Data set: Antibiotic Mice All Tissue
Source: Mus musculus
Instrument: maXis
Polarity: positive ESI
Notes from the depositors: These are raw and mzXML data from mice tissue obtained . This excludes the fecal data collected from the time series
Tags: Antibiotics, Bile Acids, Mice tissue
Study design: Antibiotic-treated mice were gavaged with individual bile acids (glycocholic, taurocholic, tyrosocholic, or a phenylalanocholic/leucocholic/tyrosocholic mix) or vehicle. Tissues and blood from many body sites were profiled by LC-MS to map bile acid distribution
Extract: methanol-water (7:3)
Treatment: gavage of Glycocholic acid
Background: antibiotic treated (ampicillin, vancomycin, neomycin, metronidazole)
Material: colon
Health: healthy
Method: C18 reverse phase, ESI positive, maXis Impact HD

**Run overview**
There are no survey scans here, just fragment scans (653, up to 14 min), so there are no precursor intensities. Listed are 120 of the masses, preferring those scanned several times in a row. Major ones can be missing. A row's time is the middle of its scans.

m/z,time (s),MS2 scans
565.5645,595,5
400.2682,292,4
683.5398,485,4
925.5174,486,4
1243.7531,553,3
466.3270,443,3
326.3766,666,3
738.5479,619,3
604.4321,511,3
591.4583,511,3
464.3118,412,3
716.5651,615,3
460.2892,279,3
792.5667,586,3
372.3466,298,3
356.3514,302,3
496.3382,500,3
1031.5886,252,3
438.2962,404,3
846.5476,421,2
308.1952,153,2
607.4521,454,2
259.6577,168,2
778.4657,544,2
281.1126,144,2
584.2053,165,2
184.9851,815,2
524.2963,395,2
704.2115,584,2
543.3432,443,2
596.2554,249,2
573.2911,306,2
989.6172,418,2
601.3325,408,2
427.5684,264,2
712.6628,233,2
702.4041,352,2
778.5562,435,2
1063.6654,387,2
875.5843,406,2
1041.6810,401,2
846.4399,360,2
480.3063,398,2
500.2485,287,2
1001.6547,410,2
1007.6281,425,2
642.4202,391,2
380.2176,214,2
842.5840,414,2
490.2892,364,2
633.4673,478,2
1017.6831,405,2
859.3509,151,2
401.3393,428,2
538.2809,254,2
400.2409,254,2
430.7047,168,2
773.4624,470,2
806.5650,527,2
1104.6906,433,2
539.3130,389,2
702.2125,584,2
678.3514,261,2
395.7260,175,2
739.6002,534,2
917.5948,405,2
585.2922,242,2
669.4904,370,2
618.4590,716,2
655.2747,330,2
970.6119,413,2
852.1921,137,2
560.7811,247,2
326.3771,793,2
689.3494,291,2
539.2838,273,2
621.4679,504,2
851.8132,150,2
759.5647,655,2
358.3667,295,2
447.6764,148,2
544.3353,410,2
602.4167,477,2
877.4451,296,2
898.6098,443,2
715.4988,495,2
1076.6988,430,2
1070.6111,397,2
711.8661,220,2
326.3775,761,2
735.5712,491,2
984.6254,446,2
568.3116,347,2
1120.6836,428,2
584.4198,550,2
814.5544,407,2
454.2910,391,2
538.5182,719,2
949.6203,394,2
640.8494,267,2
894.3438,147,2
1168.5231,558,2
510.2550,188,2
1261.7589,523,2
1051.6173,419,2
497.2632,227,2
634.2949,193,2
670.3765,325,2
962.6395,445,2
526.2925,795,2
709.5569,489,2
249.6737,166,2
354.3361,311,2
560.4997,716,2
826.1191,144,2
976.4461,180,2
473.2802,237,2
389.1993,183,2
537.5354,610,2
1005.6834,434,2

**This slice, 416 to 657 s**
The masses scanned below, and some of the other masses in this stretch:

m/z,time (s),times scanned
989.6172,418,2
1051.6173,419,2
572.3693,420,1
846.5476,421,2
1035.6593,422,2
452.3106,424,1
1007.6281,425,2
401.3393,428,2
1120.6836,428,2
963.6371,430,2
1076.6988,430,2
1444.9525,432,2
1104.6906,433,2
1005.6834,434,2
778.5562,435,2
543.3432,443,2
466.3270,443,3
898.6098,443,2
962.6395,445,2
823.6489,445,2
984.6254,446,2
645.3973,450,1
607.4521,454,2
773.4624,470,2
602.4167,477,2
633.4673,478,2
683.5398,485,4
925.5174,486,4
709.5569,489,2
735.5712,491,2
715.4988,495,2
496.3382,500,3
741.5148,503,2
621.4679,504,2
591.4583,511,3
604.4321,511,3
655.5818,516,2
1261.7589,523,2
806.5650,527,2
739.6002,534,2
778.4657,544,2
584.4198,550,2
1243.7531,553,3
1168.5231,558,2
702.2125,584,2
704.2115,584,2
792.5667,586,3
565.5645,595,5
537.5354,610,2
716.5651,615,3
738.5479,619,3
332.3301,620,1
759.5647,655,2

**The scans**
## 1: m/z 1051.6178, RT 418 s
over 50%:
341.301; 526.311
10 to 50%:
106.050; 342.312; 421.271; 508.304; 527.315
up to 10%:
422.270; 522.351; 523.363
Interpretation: Ion formula C48H97N2O18P2+; adduct and structure open. Much of the strong signal is not assigned to this ion.

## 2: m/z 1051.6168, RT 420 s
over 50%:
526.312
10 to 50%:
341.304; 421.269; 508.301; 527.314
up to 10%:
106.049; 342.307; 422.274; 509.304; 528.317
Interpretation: Ion formula C48H97N2O18P2+; adduct and structure open. Much of the strong signal is not assigned to this ion.

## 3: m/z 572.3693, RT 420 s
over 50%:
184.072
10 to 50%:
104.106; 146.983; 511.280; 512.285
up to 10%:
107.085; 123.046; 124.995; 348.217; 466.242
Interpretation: [M+H]+ of LPC 22:4, C30H54NO7P. This scan alone may not settle the call.
Annotated peaks:
  104.106: C5H14NO+
  107.085: C8H11+
  348.217: C20H30NO4+

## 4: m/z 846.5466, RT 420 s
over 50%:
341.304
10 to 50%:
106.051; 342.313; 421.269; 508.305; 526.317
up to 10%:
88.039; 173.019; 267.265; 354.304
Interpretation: Tentatively the lipid PS 38:3;O2 (C44H80NO12P, [M+H]+).
Annotated peaks:
  88.039: C3H6NO2+
  341.304: C21H41O3+
  421.269: C21H42O6P+
  508.305: C24H47NO8P+

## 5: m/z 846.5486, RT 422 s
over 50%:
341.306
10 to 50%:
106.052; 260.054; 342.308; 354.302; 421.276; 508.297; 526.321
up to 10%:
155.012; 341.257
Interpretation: Likely formula C44H80NO12P ([M+H]+, ion C44H81NO12P+). Class: Glycerophospholipids.
Annotated peaks:
  260.054: C13H10NO5+
  341.306: C21H41O3+
  354.302: C21H40NO3+
  421.276: C31H35N+•

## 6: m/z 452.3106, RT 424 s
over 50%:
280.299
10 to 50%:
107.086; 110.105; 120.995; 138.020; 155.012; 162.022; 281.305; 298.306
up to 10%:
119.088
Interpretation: Likely formula C22H46NO6P ([M+H]+, ion C22H47NO6P+). Class: Glycerophospholipids. This scan alone may not settle the call.
Annotated peaks:
  280.299: C19H38N+

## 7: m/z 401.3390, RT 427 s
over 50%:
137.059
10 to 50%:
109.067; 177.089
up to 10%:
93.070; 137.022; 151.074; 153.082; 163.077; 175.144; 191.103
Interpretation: Ion formula probably C27H45O2+. This scan alone may not settle the call.
Structure candidates for C27H44O2 [M+H]+, most likely first:
  CC(C)=CCCC(C)CCCC(C)CCCC1(C)CCc2cc(O)cc(C)c2O1 0.08
  CC(=CCCC(C)CCCC1(C)CCc2cc(O)cc(C)c2O1)CCCC(C)C 0.03
  other 0.89
Annotated peaks:
  93.070: C7H9+
  137.059: C8H9O2+

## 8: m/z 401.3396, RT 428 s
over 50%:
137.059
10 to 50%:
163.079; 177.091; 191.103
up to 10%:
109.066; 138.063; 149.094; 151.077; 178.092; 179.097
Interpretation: Ion formula probably C27H45O2+. This scan alone may not settle the call.
Structure candidates for C27H44O2 [M+H]+, most likely first:
  CC(C)=CCCC(C)CCCC(C)CCCC1(C)CCc2cc(O)cc(C)c2O1 0.08
  CC(=CCCC(C)CCCC1(C)CCc2cc(O)cc(C)c2O1)CCCC(C)C 0.03
  other 0.89
Annotated peaks:
  137.059: C8H9O2+
  177.091: C11H13O2+

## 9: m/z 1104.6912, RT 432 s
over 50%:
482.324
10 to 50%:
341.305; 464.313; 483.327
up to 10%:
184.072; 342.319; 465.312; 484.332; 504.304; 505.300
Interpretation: Tentatively the lipid LPC 20:4 (C28H50NO7P, [2M+NH4]+). Another ion of the same compound would help confirm this.
Annotated peaks:
  341.305: C21H41O3+

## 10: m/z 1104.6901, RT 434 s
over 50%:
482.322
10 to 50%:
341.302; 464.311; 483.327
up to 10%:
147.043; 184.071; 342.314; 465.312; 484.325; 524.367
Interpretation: Ion formula probably C56H104N3O14P2+. Another ion of the same compound would help confirm this.

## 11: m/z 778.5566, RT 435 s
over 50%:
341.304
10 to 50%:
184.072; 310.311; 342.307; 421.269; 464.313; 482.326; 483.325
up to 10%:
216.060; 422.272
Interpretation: Likely formula C41H80NO10P ([M+H]+, ion C41H81NO10P+). Class: Glycerophospholipids.
Annotated peaks:
  310.311: C20H40NO+
  341.304: C21H41O3+
  421.269: C21H42O6P+
  464.313: C23H47NO6P+
  482.326: C23H49NO7P+

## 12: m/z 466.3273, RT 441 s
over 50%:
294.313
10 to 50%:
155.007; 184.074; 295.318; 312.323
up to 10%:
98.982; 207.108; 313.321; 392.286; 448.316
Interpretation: Ion formula C23H49NO6P+; adduct and structure open. This scan alone may not settle the call.

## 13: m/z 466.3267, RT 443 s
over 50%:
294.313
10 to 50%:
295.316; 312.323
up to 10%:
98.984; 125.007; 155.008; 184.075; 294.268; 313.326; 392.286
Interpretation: Ion formula C23H49NO6P+; adduct and structure open. This scan alone may not settle the call.

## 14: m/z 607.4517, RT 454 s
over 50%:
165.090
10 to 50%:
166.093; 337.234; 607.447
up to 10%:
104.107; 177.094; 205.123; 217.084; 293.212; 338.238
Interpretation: Ion formula C34H64NaO7+; adduct and structure open. This scan alone may not settle the call.

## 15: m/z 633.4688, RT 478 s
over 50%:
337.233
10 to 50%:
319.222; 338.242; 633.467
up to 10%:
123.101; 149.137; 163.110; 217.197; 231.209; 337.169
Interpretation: Ion formula probably C36H66NaO7+.
Structure candidates for C36H66O7 [M+Na]+, most likely first:
  CCCCCC=CCC(O)C(O)CCCCCCCC(=O)OC(CCCCCCCC(=O)O)C(O)CC=CCCCCC (in silico) 0.06
  CCCCCC=CCC(O)C(O)CCCCCCCC(=O)OC(CC=CCCCCC)C(O)CCCCCCCC(=O)O (in silico) 0.03
  CCCCCCC(O)CC=CCCCCCCC(O)C(=O)OC(CCCCCCC=CCC(O)CCCCCC)C(=O)O (in silico) 0.03
  other 0.88
Annotated peaks:
  337.233: C18H34NaO4+
  633.467: precursor

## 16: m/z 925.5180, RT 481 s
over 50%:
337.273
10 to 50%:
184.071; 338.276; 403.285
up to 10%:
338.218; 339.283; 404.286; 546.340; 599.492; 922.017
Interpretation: [M+H]+ of C45H82O15P2; a weak lead is CCCCCC=CCC=CCCCCCCCC(=O)OCC(O)COP(=O)(O)OCC(O)COP(=O)(O)OCC(O)COC(=O)CCCCCCCC=CCC=CCCCCC or something close to it. This scan alone may not settle the call.
Structure candidates for C45H82O15P2 [M+H]+, most likely first:
  CCCCCC=CCC=CCCCCCCCC(=O)OCC(O)COP(=O)(O)OCC(O)COP(=O)(O)OCC(O)COC(=O)CCCCCCCC=CCC=CCCCCC 0.19
  DLCL 36:4, CCCCCC=CC=CCCCCCCCCC(=O)OCC(O)COP(=O)(O)OCC(O)COP(=O)(O)OCC(O)COC(=O)CCCCCCCCC=CC=CCCCCC 0.05
  CCC=CC=CC=CCCCCCCCCCC(=O)OCC(O)COP(=O)(O)OCC(O)COP(=O)(O)OCC(O)COC(=O)CCCCCCCCCC=CCCCCCC 0.04
  CCC=CCC=CCC=CCCCCCCCC(=O)OCC(O)COP(=O)(O)OCC(O)COP(=O)(O)OCC(O)COC(=O)CCCCCCCCCC=CCCCCCC 0.03
  CCC=CCC=CCC=CCCCCCCCC(=O)OCC(O)COP(=O)(O)OCC(O)COP(=O)(O)OCC(O)COC(=O)CCCCCCCC=CCCCCCCCC 0.03
  other 0.66
Annotated peaks:
  337.273: C21H37O3+
  403.285: C25H39O4+

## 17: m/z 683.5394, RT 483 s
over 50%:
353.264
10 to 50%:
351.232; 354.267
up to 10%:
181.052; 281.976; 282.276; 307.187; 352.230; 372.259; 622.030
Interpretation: Ion formula probably C38H76NaO8+. This scan alone may not settle the call.

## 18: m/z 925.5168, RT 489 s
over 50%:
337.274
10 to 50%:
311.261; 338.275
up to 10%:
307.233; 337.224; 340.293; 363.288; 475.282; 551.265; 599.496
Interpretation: Likely CCCCCC=CCC=CCCCCCCCC(=O)OCC(O)COP(=O)(O)OCC(O)COP(=O)(O)OCC(O)COC(=O)CCCCCCCC=CCC=CCCCCC or a close isomer (C45H82O15P2, [M+H]+). Class: Glycerophospholipids.
Structure candidates for C45H82O15P2 [M+H]+, most likely first:
  CCCCCC=CCC=CCCCCCCCC(=O)OCC(O)COP(=O)(O)OCC(O)COP(=O)(O)OCC(O)COC(=O)CCCCCCCC=CCC=CCCCCC 0.44
  DLCL 36:4, CCCCCC=CC=CCCCCCCCCC(=O)OCC(O)COP(=O)(O)OCC(O)COP(=O)(O)OCC(O)COC(=O)CCCCCCCCC=CC=CCCCCC 0.07
  CCCCCC=CCC=CCC=CCCCCCCC(=O)OCC(O)COP(=O)(O)OCC(O)COP(=O)(O)OCC(O)COC(=O)CCCCCCCC=CCCCCCC 0.04
  CCC=CCC=CCC=CCCCCCCCCCC(=O)OCC(O)COP(=O)(O)OCC(O)COP(=O)(O)OCC(O)COC(=O)CCCCCCCC=CCCCCCC 0.03
  other 0.42
Annotated peaks:
  337.274: C21H37O3+
  363.288: C23H39O3+

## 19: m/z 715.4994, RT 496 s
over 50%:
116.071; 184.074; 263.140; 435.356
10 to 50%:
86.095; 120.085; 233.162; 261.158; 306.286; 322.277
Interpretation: By mass alone: 116.071 C5H10NO2+. No formula scored well. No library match.

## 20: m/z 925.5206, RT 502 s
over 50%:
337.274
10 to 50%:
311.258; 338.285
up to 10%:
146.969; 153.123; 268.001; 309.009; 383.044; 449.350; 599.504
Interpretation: [M+H]+ of C45H82O15P2; a weak lead is CCCCCC=CCC=CCCCCCCCC(=O)OCC(O)COP(=O)(O)OCC(O)COP(=O)(O)OCC(O)COC(=O)CCCCCCCC=CCC=CCCCCC or something close to it. This scan alone may not settle the call.
Annotated peaks:
  311.258: C19H35O3+
  337.274: C21H37O3+
  599.504: C39H67O4+

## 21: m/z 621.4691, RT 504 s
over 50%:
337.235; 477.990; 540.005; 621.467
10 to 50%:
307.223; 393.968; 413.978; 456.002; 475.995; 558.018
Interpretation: Ion formula probably C35H66NaO7+. This scan alone may not settle the call. Much of the strong signal is not assigned to this ion.

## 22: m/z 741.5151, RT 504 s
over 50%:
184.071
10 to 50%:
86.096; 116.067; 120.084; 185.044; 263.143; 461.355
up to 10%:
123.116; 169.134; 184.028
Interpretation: Ion formula probably C40H74N2O8P+.

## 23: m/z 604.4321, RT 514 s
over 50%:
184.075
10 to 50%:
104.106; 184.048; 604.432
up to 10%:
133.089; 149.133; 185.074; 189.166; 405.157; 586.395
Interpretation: Tentatively the lipid LPC 24:2 (C32H62NO7P, [M+H]+).
Annotated peaks:
  104.106: C5H14NO+
  149.133: C11H17+
  184.075: C12H10NO+
  604.432: precursor

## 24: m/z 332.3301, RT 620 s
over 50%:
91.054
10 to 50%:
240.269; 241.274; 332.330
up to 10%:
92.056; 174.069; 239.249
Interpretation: [M]+ of C23H42N; a weak lead is Benzyl-dimethyl-tetradecylammonium, CCCCCCCCCCCCCC[N+](C)(C)Cc1ccccc1 or something close to it. Class: Benzene and substituted derivatives.
Annotated peaks:
  91.054: C7H7+
  240.269: C16H34N+ (loss of C7H8)
  332.330: precursor

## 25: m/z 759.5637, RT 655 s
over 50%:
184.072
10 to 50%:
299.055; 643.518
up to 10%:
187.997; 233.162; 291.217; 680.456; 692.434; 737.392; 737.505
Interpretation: Ion formula probably C41H80N2O8P+.

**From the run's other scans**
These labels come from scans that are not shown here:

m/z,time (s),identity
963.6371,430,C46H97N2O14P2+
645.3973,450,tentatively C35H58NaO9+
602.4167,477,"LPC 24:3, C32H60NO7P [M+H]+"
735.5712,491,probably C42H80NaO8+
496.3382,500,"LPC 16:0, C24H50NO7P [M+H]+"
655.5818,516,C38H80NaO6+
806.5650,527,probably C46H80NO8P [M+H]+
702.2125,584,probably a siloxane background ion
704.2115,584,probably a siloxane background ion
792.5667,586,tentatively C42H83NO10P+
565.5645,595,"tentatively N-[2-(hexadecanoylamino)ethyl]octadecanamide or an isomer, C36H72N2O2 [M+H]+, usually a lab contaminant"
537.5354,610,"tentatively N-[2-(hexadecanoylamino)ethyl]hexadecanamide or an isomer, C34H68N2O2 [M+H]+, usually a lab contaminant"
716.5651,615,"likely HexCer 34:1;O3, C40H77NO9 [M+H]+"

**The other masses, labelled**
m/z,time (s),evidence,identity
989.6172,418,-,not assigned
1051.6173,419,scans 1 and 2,probably C48H97N2O18P2+ (the spectrum may be mixed)
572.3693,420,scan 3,"likely LPC 22:4, C30H54NO7P [M+H]+"
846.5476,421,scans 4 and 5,"tentatively PS 38:3;O2, C44H80NO12P [M+H]+"
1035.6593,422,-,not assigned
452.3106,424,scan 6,probably C22H46NO6P [M+H]+
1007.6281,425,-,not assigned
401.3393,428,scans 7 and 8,tentatively C27H45O2+
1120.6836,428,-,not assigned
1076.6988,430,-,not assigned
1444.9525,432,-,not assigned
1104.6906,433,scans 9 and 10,"tentatively LPC 20:4, C28H50NO7P [2M+NH4]+"
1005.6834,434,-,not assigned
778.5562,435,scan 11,probably C41H80NO10P [M+H]+
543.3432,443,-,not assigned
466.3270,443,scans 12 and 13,probably C23H49NO6P+
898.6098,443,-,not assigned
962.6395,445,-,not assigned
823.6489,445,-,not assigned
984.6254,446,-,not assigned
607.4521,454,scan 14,probably C34H64NaO7+
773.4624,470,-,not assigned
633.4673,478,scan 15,tentatively C36H66NaO7+
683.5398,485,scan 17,tentatively C38H76NaO8+
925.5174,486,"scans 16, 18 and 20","likely CCCCCC=CCC=CCCCCCCCC(=O)OCC(O)COP(=O)(O)OCC(O)COP(=O)(O)OCC(O)COC(=O)CCCCCCCC=CCC=CCCCCC or an isomer, C45H82O15P2 [M+H]+"
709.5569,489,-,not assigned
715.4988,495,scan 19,not assigned
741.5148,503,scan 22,tentatively C40H74N2O8P+
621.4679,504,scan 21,tentatively C35H66NaO7+ (the spectrum may be mixed)
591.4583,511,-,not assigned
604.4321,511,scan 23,"tentatively LPC 24:2, C32H62NO7P [M+H]+"
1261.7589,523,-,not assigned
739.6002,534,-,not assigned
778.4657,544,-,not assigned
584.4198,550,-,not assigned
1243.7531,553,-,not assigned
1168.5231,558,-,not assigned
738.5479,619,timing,probably [M+Na]+ of the molecule that gives 716.5651 (likely HexCer 34:1;O3)
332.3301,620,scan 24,"tentatively Benzyl-dimethyl-tetradecylammonium or an isomer, C23H42N [M]+, usually a lab contaminant"
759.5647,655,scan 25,tentatively C41H80N2O8P+

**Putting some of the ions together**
- At 615 s, 2 masses probably come from one molecule, likely HexCer 34:1;O3 (C40H77NO9): 716.5651 [M+H]+ and 738.5479 [M+Na]+.